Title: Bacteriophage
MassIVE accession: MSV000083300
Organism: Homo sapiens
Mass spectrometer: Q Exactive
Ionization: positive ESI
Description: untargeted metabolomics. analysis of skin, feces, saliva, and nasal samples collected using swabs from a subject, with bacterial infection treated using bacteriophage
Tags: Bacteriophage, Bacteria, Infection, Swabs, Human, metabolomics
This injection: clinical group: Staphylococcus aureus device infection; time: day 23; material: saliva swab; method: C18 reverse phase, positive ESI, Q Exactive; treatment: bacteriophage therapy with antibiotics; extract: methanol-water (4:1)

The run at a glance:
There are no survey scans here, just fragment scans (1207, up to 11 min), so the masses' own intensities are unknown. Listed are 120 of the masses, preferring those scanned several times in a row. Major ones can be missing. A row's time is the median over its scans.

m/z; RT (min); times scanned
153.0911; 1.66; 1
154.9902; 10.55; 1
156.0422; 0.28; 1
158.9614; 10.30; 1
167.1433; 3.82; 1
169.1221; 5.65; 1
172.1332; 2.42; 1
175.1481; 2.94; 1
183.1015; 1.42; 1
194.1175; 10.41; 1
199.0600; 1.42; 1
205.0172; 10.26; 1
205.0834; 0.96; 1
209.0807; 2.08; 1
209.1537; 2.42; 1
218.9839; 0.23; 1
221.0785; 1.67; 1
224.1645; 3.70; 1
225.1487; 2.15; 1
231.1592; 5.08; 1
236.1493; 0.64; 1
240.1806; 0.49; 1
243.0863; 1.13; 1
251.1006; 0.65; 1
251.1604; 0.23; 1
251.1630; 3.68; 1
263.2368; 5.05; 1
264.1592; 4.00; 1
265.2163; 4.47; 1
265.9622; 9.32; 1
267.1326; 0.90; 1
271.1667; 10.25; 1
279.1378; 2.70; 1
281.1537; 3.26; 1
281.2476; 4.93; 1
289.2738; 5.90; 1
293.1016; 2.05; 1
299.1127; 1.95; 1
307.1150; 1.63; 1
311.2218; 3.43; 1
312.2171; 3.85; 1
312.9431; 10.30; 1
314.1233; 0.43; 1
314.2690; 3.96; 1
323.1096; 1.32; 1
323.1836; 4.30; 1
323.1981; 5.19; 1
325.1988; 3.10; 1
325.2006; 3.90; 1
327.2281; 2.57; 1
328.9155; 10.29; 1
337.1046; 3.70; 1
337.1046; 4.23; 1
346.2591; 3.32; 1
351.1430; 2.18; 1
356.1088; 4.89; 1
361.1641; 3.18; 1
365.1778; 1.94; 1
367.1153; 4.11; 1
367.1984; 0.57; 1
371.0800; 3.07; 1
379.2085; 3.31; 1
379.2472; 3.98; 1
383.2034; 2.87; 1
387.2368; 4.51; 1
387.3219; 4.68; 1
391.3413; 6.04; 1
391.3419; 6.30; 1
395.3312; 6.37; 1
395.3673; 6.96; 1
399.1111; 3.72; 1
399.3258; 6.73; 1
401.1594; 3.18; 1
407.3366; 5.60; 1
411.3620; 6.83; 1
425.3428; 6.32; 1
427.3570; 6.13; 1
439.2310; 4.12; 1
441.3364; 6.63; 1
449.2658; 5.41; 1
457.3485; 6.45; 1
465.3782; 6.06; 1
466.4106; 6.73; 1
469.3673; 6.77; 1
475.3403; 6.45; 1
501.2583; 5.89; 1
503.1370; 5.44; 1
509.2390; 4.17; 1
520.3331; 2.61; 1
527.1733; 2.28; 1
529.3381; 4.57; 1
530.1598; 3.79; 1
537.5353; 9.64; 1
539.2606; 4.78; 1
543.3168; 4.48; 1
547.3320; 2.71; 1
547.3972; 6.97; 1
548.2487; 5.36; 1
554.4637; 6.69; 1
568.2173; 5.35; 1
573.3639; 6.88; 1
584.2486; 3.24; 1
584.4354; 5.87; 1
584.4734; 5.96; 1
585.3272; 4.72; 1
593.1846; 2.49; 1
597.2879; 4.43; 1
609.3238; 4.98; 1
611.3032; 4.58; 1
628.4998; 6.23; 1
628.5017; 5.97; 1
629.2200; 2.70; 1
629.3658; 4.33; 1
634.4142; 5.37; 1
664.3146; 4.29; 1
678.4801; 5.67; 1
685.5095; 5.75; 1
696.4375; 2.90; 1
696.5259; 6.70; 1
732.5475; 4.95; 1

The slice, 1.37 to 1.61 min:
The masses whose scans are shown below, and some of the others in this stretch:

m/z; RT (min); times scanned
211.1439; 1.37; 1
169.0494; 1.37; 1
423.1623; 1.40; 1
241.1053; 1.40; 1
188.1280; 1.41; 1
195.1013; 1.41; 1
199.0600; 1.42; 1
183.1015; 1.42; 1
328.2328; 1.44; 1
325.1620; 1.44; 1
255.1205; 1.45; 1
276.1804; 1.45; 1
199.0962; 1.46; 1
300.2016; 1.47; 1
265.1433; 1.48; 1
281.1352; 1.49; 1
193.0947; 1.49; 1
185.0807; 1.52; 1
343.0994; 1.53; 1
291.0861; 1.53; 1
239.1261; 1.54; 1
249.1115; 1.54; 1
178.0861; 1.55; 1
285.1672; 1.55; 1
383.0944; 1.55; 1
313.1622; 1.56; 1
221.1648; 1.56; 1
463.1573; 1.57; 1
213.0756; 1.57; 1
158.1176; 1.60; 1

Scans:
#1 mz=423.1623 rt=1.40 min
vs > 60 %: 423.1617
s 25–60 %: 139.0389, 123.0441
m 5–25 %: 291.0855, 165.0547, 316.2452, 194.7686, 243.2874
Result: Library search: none. Formula: undetermined. Small ions: 139.0389 C7H7O3+, 123.0441 C7H7O2+.

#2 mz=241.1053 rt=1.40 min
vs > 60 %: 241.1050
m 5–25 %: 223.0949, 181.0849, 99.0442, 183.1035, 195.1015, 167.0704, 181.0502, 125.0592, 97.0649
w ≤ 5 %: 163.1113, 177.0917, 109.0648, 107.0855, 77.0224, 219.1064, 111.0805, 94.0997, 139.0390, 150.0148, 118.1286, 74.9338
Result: Best ion formula, uncertain: C10H18NaO5+. A better scan would help confirm this. (p = 0.69).
Annotated peaks: m/z 241.1050 C10H18NaO5+ precursor | m/z 223.0949 C10H16NaO4+ | m/z 167.0704 C9H11O3+ | m/z 139.0390 C7H7O3+ | m/z 125.0592 C7H9O2+ | m/z 111.0805 C7H11O+ | m/z 109.0648 C7H9O+ | m/z 107.0855 C8H11+ | m/z 99.0442 C5H7O2+ | m/z 97.0649 C6H9O+ | m/z 77.0224 C2H5O3+

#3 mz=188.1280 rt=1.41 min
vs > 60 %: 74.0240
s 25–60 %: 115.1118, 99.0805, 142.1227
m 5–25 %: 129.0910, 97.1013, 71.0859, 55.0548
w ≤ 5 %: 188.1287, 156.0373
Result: [M+H]+ of C9H17NO3; best candidate, uncertain: 2-amino-4-oxononanoic acid, CCCCCC(=O)CC(N)C(=O)O. (p = 0.68). Likely class: Carboxylic acids and derivatives.
Annotated peaks: m/z 188.1287 C9H18NO3+ precursor | m/z 142.1227 C8H16NO+ | m/z 129.0910 C7H13O2+ | m/z 115.1118 C7H15O+ | m/z 99.0805 C6H11O+ | m/z 97.1013 C7H13+ | m/z 74.0240 C2H4NO2+ | m/z 71.0859 C5H11+ | m/z 55.0548 C4H7+
Chance of each structure for C9H17NO3 [M+H]+: 68% 2-amino-4-oxononanoic acid, CCCCCC(=O)CC(N)C(=O)O | 32% none of these

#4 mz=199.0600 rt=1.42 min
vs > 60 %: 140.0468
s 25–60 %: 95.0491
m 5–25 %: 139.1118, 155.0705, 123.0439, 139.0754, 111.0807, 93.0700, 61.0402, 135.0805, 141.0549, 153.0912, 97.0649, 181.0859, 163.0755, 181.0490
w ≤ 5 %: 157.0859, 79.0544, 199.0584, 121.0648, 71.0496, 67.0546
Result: Tentatively Syringic acid, COc1cc(C(=O)O)cc(OC)c1O or a related isomer (C9H10O5, [M+H]+). (p = 0.50). Likely class: Benzene and substituted derivatives. A better scan would help confirm this.
Annotated peaks: m/z 199.0584 C9H11O5+ precursor | m/z 181.0490 C9H9O4+ | m/z 155.0705 C8H11O3+ | m/z 141.0549 C7H9O3+ | m/z 140.0468 C7H8O3+• | m/z 123.0439 C7H7O2+ | m/z 111.0807 C7H11O+ | m/z 97.0649 C6H9O+ | m/z 95.0491 C6H7O+ | m/z 93.0700 C7H9+
Chance of each structure for C9H10O5 [M+H]+: 40% Syringic acid, COc1cc(C(=O)O)cc(OC)c1O | 10% 3-Hydroxy-4,5-dimethoxybenzoic acid, COc1cc(C(=O)O)cc(O)c1OC | 50% none of these

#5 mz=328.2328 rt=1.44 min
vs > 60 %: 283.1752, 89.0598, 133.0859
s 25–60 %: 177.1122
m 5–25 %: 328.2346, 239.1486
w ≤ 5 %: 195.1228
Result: [M+NH4]+ of C14H30O7; best candidate, uncertain: CCOCCOCCOCCOCCOCCOCCO. (p = 0.63). Likely class: Organooxygen compounds.
Annotated peaks: m/z 328.2346 C14H34NO7+ precursor | m/z 283.1752 C12H27O7+ | m/z 239.1486 C10H23O6+ | m/z 195.1228 C8H19O5+ | m/z 177.1122 C8H17O4+ | m/z 133.0859 C6H13O3+ | m/z 89.0598 C4H9O2+
Chance of each structure for C14H30O7 [M+NH4]+: 63% CCOCCOCCOCCOCCOCCOCCO | 37% none of these

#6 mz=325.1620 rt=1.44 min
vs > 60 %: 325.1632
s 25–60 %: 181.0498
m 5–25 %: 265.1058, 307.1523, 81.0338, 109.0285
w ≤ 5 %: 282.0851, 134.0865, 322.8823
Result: Composition C15H26NaO6+; not identified further. A better scan would help confirm this.

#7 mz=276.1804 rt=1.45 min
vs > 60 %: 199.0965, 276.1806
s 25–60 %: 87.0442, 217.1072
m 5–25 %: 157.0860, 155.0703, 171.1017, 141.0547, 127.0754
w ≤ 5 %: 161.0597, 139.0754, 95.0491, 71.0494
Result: Ion C13H26NO5+, likely [M]+ of C13H26NO5; structure open. (p = 0.70).
Annotated peaks: m/z 276.1806 C13H26NO5+ precursor | m/z 217.1072 C10H17O5+ | m/z 199.0965 C10H15O4+ | m/z 171.1017 C9H15O3+ | m/z 157.0860 C8H13O3+ | m/z 141.0547 C7H9O3+ | m/z 139.0754 C8H11O2+ | m/z 127.0754 C7H11O2+ | m/z 87.0442 C4H7O2+
Chance of each structure for C13H26NO5 [M]+: 13% C[N+](C)(C)CCOC(=O)CC(O)CCCCC(=O)O (in silico) | 87% none of these

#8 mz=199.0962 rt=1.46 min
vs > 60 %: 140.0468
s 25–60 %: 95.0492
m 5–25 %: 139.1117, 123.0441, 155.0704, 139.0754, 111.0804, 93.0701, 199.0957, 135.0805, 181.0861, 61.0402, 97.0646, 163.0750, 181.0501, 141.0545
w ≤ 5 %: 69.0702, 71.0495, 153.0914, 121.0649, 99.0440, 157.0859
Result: Best ion formula, uncertain: C10H15O4+. A better scan would help confirm this. (p = 0.76).
Annotated peaks: m/z 199.0957 C10H15O4+ precursor | m/z 181.0861 C10H13O3+ | m/z 163.0750 C10H11O2+ | m/z 155.0704 C8H11O3+ | m/z 141.0545 C7H9O3+ | m/z 140.0468 C7H8O3+• | m/z 139.0754 C8H11O2+ | m/z 135.0805 C9H11O+ | m/z 123.0441 C7H7O2+ | m/z 111.0804 C7H11O+ | m/z 97.0646 C6H9O+ | m/z 95.0492 C6H7O+ | m/z 93.0701 C7H9+ | m/z 69.0702 C5H9+

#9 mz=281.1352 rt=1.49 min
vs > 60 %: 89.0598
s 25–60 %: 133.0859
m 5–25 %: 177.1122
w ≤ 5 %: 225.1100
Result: Best ion formula, uncertain: C13H22NaO5+. This ion alone may not settle the call. (p = 0.79).
Annotated peaks: m/z 177.1122 C8H17O4+ | m/z 133.0859 C6H13O3+ | m/z 89.0598 C4H9O2+

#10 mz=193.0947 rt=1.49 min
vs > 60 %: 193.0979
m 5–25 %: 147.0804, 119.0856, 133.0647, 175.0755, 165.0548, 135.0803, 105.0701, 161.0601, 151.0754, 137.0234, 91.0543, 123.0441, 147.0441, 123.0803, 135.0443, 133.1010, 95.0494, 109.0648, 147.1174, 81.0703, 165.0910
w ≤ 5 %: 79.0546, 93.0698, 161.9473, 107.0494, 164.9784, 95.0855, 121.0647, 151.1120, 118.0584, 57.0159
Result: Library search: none. Formula: undetermined. Small ions: 123.0803 C8H11O+, 109.0648 C7H9O+, 95.0855 C7H11+, 95.0494 C6H7O+, 93.0698 C7H9+, 81.0703 C6H9+, 79.0546 C6H7+.

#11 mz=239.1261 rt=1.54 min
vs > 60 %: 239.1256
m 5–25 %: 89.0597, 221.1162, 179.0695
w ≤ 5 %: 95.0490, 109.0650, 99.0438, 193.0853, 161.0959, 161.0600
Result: Best ion formula, uncertain: C11H20NaO4+. (p = 0.57).
Annotated peaks: m/z 239.1256 C11H20NaO4+ precursor | m/z 161.0959 C11H13O+ | m/z 109.0650 C7H9O+ | m/z 99.0438 C5H7O2+ | m/z 95.0490 C6H7O+ | m/z 89.0597 C4H9O2+

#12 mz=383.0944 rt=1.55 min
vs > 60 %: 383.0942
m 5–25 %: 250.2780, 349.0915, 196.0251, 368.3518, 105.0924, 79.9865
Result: Best ion formula, uncertain: C15H20NaO10+. A better scan would help confirm this.

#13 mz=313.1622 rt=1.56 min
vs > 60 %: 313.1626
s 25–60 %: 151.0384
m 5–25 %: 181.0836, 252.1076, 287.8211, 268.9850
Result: Best ion formula, uncertain: C14H26NaO6+. (p = 0.81).
Annotated peaks: m/z 313.1626 C14H26NaO6+ precursor | m/z 181.0836 C8H14NaO3+ | m/z 151.0384 C8H7O3+

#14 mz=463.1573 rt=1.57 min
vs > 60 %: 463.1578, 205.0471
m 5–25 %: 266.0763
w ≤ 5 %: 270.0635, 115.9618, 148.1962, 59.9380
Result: Best ion formula, uncertain: C21H28NaO10+. (p = 0.76).
Annotated peaks: m/z 463.1578 C21H28NaO10+ precursor | m/z 266.0763 C11H15NaO6+• | m/z 205.0471 C9H10NaO4+

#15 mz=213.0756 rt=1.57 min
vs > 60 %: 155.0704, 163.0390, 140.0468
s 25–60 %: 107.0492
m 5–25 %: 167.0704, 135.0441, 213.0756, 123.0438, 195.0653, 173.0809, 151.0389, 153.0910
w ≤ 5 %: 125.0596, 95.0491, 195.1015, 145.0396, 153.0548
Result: [M+H]+ of C10H12O5, probably Danielone, COc1cc(C(=O)CO)cc(OC)c1O. (p = 0.75). Likely class: Organooxygen compounds.
Annotated peaks: m/z 213.0756 C10H13O5+ precursor | m/z 195.0653 C10H11O4+ | m/z 167.0704 C9H11O3+ | m/z 163.0390 C9H7O3+ | m/z 155.0704 C8H11O3+ (piece *c1cc(OC)c(O)c(OC)c1) | m/z 151.0389 C8H7O3+ | m/z 140.0468 C7H8O3+• | m/z 135.0441 C8H7O2+ methylenedioxybenzyl or methoxybenzoyl | m/z 125.0596 C7H9O2+ | m/z 123.0438 C7H7O2+ | m/z 107.0492 C7H7O+ | m/z 95.0491 C6H7O+
Chance of each structure for C10H12O5 [M+H]+: 75% Danielone, COc1cc(C(=O)CO)cc(OC)c1O | 25% none of these

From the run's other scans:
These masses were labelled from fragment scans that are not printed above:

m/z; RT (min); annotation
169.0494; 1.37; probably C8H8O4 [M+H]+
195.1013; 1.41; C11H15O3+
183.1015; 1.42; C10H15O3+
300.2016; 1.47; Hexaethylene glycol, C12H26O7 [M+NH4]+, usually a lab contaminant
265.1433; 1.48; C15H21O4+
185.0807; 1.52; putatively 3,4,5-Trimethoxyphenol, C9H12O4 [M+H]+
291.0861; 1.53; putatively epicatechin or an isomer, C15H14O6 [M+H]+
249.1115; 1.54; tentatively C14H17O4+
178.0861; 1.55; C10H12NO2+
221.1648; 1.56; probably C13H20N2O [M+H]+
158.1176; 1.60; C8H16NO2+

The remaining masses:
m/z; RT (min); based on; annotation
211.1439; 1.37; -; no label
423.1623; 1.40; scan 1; no label
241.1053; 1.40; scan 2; tentatively C10H18NaO5+
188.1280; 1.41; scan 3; tentatively 2-amino-4-oxononanoic acid, C9H17NO3 [M+H]+
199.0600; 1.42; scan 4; tentatively Syringic acid or an isomer, C9H10O5 [M+H]+
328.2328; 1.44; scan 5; tentatively CCOCCOCCOCCOCCOCCOCCO, C14H30O7 [M+NH4]+, usually a lab contaminant
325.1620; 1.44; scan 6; probably C15H26NaO6+
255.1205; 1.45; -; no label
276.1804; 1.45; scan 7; probably C13H26NO5 [M]+
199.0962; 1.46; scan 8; tentatively C10H15O4+
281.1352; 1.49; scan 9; tentatively C13H22NaO5+
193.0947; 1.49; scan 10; no label
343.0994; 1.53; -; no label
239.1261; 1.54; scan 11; tentatively C11H20NaO4+
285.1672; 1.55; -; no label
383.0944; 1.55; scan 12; tentatively C15H20NaO10+
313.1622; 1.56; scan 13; tentatively C14H26NaO6+
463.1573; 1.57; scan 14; tentatively C21H28NaO10+
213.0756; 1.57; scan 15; likely Danielone, C10H12O5 [M+H]+